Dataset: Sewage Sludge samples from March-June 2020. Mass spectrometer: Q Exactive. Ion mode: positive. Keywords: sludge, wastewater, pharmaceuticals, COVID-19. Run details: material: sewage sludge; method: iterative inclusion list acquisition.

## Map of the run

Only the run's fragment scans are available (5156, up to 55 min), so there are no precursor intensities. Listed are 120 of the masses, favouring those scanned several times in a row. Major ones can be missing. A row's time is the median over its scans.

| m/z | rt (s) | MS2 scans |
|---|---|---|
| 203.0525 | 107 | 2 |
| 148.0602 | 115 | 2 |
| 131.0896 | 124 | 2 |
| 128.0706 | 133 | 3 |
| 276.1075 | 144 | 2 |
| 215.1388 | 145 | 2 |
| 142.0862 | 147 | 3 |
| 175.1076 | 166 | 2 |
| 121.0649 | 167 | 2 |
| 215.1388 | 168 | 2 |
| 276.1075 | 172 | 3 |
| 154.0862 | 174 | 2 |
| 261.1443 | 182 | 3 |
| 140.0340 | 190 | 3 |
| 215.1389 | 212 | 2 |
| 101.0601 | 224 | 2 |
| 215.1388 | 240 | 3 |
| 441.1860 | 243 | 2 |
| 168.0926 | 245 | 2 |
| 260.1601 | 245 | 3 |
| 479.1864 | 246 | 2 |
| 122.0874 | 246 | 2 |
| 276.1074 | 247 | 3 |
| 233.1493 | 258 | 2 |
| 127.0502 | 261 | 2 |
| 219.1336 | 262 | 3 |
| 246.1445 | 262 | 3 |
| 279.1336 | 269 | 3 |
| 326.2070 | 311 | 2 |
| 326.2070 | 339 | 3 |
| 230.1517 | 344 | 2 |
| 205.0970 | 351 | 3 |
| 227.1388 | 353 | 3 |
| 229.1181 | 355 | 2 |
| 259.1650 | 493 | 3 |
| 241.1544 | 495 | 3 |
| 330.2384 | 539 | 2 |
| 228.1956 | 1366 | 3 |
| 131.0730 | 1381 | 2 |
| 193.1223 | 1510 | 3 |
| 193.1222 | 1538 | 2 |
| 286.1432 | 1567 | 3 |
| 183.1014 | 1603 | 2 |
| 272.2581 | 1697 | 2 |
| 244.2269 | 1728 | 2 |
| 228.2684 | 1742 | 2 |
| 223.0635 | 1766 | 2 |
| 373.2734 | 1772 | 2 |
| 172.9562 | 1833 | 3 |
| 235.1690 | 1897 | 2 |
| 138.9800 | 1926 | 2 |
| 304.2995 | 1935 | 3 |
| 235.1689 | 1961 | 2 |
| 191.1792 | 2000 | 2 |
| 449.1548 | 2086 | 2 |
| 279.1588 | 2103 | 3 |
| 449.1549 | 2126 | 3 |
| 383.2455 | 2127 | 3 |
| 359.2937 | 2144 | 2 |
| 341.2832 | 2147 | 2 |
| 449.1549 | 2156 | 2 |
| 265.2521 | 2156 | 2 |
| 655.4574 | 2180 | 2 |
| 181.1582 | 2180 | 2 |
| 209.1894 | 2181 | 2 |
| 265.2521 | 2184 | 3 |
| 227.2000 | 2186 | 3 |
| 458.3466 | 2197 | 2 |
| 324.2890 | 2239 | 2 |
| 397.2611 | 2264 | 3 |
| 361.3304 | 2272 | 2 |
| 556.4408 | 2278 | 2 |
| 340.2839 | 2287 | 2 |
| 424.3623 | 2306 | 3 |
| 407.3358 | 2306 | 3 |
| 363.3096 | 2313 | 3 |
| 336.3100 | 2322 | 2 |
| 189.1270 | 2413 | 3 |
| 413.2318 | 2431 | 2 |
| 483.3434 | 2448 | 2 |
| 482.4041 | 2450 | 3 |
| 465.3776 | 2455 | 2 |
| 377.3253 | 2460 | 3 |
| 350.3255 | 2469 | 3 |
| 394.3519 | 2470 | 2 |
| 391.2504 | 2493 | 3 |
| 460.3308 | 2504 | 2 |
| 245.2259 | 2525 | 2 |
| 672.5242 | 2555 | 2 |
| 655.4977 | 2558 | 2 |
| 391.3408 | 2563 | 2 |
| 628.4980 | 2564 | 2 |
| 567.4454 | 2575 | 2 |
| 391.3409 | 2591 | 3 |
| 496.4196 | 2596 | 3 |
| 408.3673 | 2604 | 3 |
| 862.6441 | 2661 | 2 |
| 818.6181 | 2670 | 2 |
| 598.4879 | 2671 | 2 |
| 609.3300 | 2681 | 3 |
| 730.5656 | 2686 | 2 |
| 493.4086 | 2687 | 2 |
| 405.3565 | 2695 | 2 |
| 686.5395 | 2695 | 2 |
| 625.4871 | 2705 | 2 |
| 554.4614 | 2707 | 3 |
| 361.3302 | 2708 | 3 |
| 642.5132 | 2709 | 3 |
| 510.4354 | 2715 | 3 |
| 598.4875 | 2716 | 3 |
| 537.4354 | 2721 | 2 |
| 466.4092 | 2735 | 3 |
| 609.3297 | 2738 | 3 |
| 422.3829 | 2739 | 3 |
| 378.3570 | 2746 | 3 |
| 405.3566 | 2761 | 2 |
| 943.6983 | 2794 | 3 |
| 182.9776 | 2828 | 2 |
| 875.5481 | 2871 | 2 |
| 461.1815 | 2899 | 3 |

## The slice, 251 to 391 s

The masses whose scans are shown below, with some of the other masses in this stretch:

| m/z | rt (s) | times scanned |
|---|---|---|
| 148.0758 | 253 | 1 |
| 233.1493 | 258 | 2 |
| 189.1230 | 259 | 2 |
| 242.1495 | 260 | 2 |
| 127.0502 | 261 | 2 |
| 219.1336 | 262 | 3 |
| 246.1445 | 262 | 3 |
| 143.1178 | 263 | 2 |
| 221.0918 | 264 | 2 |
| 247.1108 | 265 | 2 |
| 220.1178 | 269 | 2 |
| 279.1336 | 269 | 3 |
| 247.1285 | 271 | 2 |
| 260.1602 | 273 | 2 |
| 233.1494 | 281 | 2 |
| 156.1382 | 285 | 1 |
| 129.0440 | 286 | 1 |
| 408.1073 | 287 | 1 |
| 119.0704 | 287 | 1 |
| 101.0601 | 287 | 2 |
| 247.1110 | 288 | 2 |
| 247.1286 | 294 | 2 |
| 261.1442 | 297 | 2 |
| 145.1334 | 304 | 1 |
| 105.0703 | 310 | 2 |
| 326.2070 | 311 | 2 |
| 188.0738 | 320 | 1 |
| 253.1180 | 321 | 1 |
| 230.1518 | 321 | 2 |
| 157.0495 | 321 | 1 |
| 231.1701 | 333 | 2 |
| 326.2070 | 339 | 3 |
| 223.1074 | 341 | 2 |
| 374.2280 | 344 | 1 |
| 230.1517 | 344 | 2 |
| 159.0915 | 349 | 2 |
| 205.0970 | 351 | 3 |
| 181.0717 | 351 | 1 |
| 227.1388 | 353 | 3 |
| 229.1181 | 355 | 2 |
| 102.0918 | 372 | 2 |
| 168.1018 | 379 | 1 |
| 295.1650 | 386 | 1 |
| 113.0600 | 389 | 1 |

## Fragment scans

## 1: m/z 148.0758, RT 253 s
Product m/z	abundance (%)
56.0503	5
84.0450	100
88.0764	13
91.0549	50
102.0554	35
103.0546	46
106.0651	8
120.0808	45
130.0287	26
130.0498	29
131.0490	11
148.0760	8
Ion formula C9H10NO+; adduct and structure open.
Annotated peaks: 148.0760: C9H10NO+ precursor; 131.0490: C9H7O+ loss of NH3; 120.0808: C8H10N+ loss of CO; 106.0651: C7H8N+ loss of C2H2O; 103.0546: C8H7+ loss of CH3NO; 91.0549: C7H7+ loss of C2H3NO; 84.0450: C4H6NO+ loss of C5H4; 56.0503: C3H6N+ loss of C6H4O

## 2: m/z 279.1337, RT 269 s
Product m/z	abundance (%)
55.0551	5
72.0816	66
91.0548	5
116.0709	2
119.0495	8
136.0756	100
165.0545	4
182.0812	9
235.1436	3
Ion formula C14H19N2O4+; adduct and structure open. Likely class: Carboxylic acids and derivatives.
Annotated peaks: 182.0812: C9H12NO3+ loss of C5H7NO; 136.0756: C8H10NO+ loss of C6H9NO3; 119.0495: C8H7O+ loss of C6H12N2O3; 91.0548: C7H7+ loss of C7H12N2O4; 72.0816: C4H10N+; 55.0551: C4H7+
Structure candidates for C14H18N2O4 [M+H]+, most likely first: prolyltyrosine, O=C(O)C(Cc1ccc(O)cc1)NC(=O)C1CCCN1 0.19; NC(Cc1ccc(O)cc1)C(=O)OC(=O)C1CCCN1 0.04; something else 0.77

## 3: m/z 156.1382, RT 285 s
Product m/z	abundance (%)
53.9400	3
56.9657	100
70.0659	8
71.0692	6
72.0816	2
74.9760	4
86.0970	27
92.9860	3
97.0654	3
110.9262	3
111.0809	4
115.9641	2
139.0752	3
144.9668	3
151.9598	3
Ion formula probably C9H18NO+. Some main peaks are unassigned, so the spectrum may be mixed.

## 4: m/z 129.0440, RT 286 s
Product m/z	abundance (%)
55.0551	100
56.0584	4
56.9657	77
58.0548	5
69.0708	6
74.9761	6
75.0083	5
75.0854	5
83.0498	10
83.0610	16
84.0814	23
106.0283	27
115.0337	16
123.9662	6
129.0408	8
Low-mass fragments fit 83.0498 C5H7O+, 75.0083 C2H3O3+.

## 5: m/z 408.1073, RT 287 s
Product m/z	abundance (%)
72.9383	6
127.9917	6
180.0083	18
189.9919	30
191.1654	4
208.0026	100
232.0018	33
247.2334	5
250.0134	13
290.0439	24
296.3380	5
Unassigned.

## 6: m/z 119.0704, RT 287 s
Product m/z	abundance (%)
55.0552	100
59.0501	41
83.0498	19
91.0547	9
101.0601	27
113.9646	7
[M+H]+ of C5H10O3; best candidate, uncertain: 5-hydroxypentanoic acid, O=C(O)CCCCO.
Annotated peaks: 101.0601: C5H9O2+ loss of H2O; 83.0498: C5H7O+ loss of 2 H2O; 59.0501: C3H7O+ loss of C2H4O2; 55.0552: C4H7+ loss of CH2O2 + H2O
Structure candidates for C5H10O3 [M+H]+, most likely first: 5-hydroxypentanoic acid, O=C(O)CCCCO 0.59; 4-Hydroxyisovaleric acid, CC(CO)CC(=O)O 0.08; 3-Hydroxy-2-methyl-[S-(R,R)]-butanoic acid, CC(O)C(C)C(=O)O 0.03; something else 0.30

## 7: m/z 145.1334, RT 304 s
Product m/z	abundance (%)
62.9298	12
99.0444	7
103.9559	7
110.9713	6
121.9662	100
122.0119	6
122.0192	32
Ion formula probably C7H17N2O+. This spectrum alone may not be enough to confirm it. Some main peaks are unassigned, so the spectrum may be mixed.

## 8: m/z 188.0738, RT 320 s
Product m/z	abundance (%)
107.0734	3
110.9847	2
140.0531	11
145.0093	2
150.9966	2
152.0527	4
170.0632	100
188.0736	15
C8H14NO2S+; most likely C8H13NO2S as [M+H]+. No structure assigned. Likely class: Azoles.
Annotated peaks: 188.0736: C8H14NO2S+ precursor; 170.0632: C8H12NOS+ loss of H2O; 152.0527: C8H10NS+ loss of 2 H2O; 140.0531: C7H10NS+ loss of CH4O2

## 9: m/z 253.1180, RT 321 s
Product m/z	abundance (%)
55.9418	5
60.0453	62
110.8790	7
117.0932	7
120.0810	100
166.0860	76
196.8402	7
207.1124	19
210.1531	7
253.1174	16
Ser-phe, NC(CO)C(=O)NC(Cc1ccccc1)C(=O)O or a close isomer (C12H16N2O4, [M+H]+). Likely class: Carboxylic acids and derivatives.
Annotated peaks: 253.1174: C12H17N2O4+ precursor; 166.0860: C9H12NO2+ loss of C3H5NO2; 120.0810: C8H10N+ loss of C4H7NO4; 60.0453: C2H6NO+ loss of C10H11NO3

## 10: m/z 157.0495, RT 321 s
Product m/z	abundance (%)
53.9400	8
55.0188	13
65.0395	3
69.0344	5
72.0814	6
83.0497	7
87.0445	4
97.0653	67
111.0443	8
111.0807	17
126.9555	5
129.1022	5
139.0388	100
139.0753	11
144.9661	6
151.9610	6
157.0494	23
C7H9O4+; most likely C7H8O4 as [M+H]+. No structure assigned.
Annotated peaks: 157.0494: C7H9O4+ precursor; 139.0388: C7H7O3+ loss of H2O; 111.0443: C6H7O2+ loss of CH2O2; 87.0445: C4H7O2+ loss of C3H2O2; 83.0497: C5H7O+ loss of C2H2O3; 69.0344: C4H5O+ loss of C3H4O3; 55.0188: C3H3O+ loss of C4H6O3

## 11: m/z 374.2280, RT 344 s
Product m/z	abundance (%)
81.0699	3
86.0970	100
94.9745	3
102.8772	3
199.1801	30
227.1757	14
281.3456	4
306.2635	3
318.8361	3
C17H32N3O6+; most likely C17H31N3O6 as [M+H]+. No structure assigned.
Annotated peaks: 227.1757: C12H23N2O2+ loss of C5H9NO4; 199.1801: C11H23N2O+ loss of C6H9NO5; 86.0970: C5H12N+
Structure candidates for C17H31N3O6 [M+H]+, most likely first: Ile-Ile-Glu, CCC(C)C(N)C(=O)NC(C(=O)NC(CCC(=O)O)C(=O)O)C(C)CC 0.06; Leu-Leu-Glu, CC(C)CC(N)C(=O)NC(CC(C)C)C(=O)NC(CCC(=O)O)C(=O)O 0.06; Ile-Leu-Glu, CCC(C)C(N)C(=O)NC(CC(C)C)C(=O)NC(CCC(=O)O)C(=O)O 0.05; something else 0.83

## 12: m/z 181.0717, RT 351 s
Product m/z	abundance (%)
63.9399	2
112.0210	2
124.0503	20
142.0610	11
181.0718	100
C7H9N4O2+; most likely C7H8N4O2 as [M+H]+. No structure assigned.
Annotated peaks: 181.0718: C7H9N4O2+ precursor; 142.0610: C5H8N3O2+ loss of C2HN; 124.0503: C5H6N3O+ loss of C2H3NO
Structure candidates for C7H8N4O2 [M+H]+, most likely first: Theophylline, Cn1c(=O)c2[nH]cnc2n(C)c1=O 0.38; Paraxanthine, Cn1c(O)nc2ncn(C)c2c1=O 0.18; 1,9-dimethyl-7H-purine-6,8-dione, Cn1cnc2c([nH]c(=O)n2C)c1=O 0.09; something else 0.35

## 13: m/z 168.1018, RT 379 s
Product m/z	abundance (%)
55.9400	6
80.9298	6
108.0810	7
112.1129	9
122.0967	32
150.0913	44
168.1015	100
C9H14NO2+; most likely C9H13NO2 as [M+H]+. No structure assigned.
Annotated peaks: 168.1015: C9H14NO2+ precursor; 150.0913: C9H12NO+ loss of H2O; 122.0967: C8H12N+ loss of CH2O2; 112.1129: C7H14N+ loss of C2O2; 108.0810: C7H10N+ loss of C2H4O2

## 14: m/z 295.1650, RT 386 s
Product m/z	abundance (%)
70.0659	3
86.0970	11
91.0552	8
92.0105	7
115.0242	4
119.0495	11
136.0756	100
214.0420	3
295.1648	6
H-Tyr-Leu-OH, CC(C)CC(NC(=O)C(N)Cc1ccc(O)cc1)C(=O)O or a close isomer (C15H22N2O4, [M+H]+). Likely class: Carboxylic acids and derivatives.
Annotated peaks: 295.1648: C15H23N2O4+ precursor; 136.0756: C8H10NO+ loss of C7H13NO3; 119.0495: C8H7O+ loss of C7H16N2O3; 91.0552: C7H7+; 86.0970: C5H12N+
Structure candidates for C15H22N2O4 [M+H]+, most likely first: H-Tyr-Leu-OH, CC(C)CC(NC(=O)C(N)Cc1ccc(O)cc1)C(=O)O 0.20; H-Tyr-Ile-OH, CCC(C)C(NC(=O)C(N)Cc1ccc(O)cc1)C(=O)O 0.09; something else 0.71

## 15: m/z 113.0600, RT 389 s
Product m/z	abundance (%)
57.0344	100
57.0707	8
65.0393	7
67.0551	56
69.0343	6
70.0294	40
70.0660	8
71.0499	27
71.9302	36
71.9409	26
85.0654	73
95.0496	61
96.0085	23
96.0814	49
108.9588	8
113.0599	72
Ion formula C6H9O2+; adduct and structure open.
Annotated peaks: 113.0599: C6H9O2+ precursor; 95.0496: C6H7O+ loss of H2O; 85.0654: C5H9O+ loss of CO; 71.0499: C4H7O+ loss of C2H2O; 69.0343: C4H5O+ loss of C2H4O; 67.0551: C5H7+ loss of CH2O2; 65.0393: C5H5+ loss of CH4O2; 57.0707: C4H9+ loss of C2O2; 57.0344: C3H5O+ loss of C3H4O

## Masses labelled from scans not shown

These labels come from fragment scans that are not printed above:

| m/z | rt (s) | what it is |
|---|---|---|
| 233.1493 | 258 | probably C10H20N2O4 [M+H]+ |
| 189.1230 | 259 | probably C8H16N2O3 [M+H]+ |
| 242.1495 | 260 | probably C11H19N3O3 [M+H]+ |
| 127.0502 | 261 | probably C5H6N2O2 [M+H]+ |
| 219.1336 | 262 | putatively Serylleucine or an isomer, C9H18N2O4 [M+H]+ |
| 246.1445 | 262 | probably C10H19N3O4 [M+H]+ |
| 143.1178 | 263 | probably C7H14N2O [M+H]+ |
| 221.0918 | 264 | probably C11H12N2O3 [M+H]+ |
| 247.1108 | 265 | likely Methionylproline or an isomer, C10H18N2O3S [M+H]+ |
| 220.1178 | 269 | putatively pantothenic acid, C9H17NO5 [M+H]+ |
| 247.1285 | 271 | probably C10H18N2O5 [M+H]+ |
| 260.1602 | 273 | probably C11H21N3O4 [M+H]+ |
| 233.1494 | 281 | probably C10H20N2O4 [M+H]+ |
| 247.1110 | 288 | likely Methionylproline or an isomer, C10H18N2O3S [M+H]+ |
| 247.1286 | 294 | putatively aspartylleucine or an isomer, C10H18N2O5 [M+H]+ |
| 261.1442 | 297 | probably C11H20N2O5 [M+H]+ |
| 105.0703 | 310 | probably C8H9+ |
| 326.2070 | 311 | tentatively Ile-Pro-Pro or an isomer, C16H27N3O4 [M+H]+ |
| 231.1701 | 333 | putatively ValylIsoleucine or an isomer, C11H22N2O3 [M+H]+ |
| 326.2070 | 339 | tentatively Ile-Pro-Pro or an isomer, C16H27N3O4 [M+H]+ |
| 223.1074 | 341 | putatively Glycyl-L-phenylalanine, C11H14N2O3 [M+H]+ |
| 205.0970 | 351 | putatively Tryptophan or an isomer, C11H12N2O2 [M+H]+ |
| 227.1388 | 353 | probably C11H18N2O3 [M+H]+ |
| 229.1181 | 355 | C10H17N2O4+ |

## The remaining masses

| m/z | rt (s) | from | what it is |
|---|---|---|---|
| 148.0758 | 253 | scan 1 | C9H10NO+ |
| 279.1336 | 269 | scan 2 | C14H19N2O4+ |
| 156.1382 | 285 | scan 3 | tentatively C9H18NO+ (the spectrum may be mixed) |
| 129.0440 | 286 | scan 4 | unassigned |
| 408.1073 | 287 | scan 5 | unassigned |
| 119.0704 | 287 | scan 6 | tentatively 5-hydroxypentanoic acid, C5H10O3 [M+H]+ |
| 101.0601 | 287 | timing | probably [M+H-H2O]+ of the molecule that gives 119.0704 (tentatively 5-hydroxypentanoic acid) |
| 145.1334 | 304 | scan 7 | tentatively C7H17N2O+ (the spectrum may be mixed) |
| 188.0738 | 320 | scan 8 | probably C8H13NO2S [M+H]+ |
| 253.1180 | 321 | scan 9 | Ser-phe or an isomer, C12H16N2O4 [M+H]+ |
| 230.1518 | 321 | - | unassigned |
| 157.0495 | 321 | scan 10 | probably C7H8O4 [M+H]+ |
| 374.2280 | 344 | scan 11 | probably C17H31N3O6 [M+H]+ |
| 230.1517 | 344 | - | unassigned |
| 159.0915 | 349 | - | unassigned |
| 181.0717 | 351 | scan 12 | probably C7H8N4O2 [M+H]+ |
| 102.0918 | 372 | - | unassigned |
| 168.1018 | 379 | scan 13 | probably C9H13NO2 [M+H]+ |
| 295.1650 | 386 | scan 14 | H-Tyr-Leu-OH or an isomer, C15H22N2O4 [M+H]+ |
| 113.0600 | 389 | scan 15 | C6H9O2+ |

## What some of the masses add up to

- At 287 s, 2 masses probably come from one molecule, tentatively 5-hydroxypentanoic acid (C5H10O3): 119.0704 [M+H]+ and 101.0601 [M+H-H2O]+.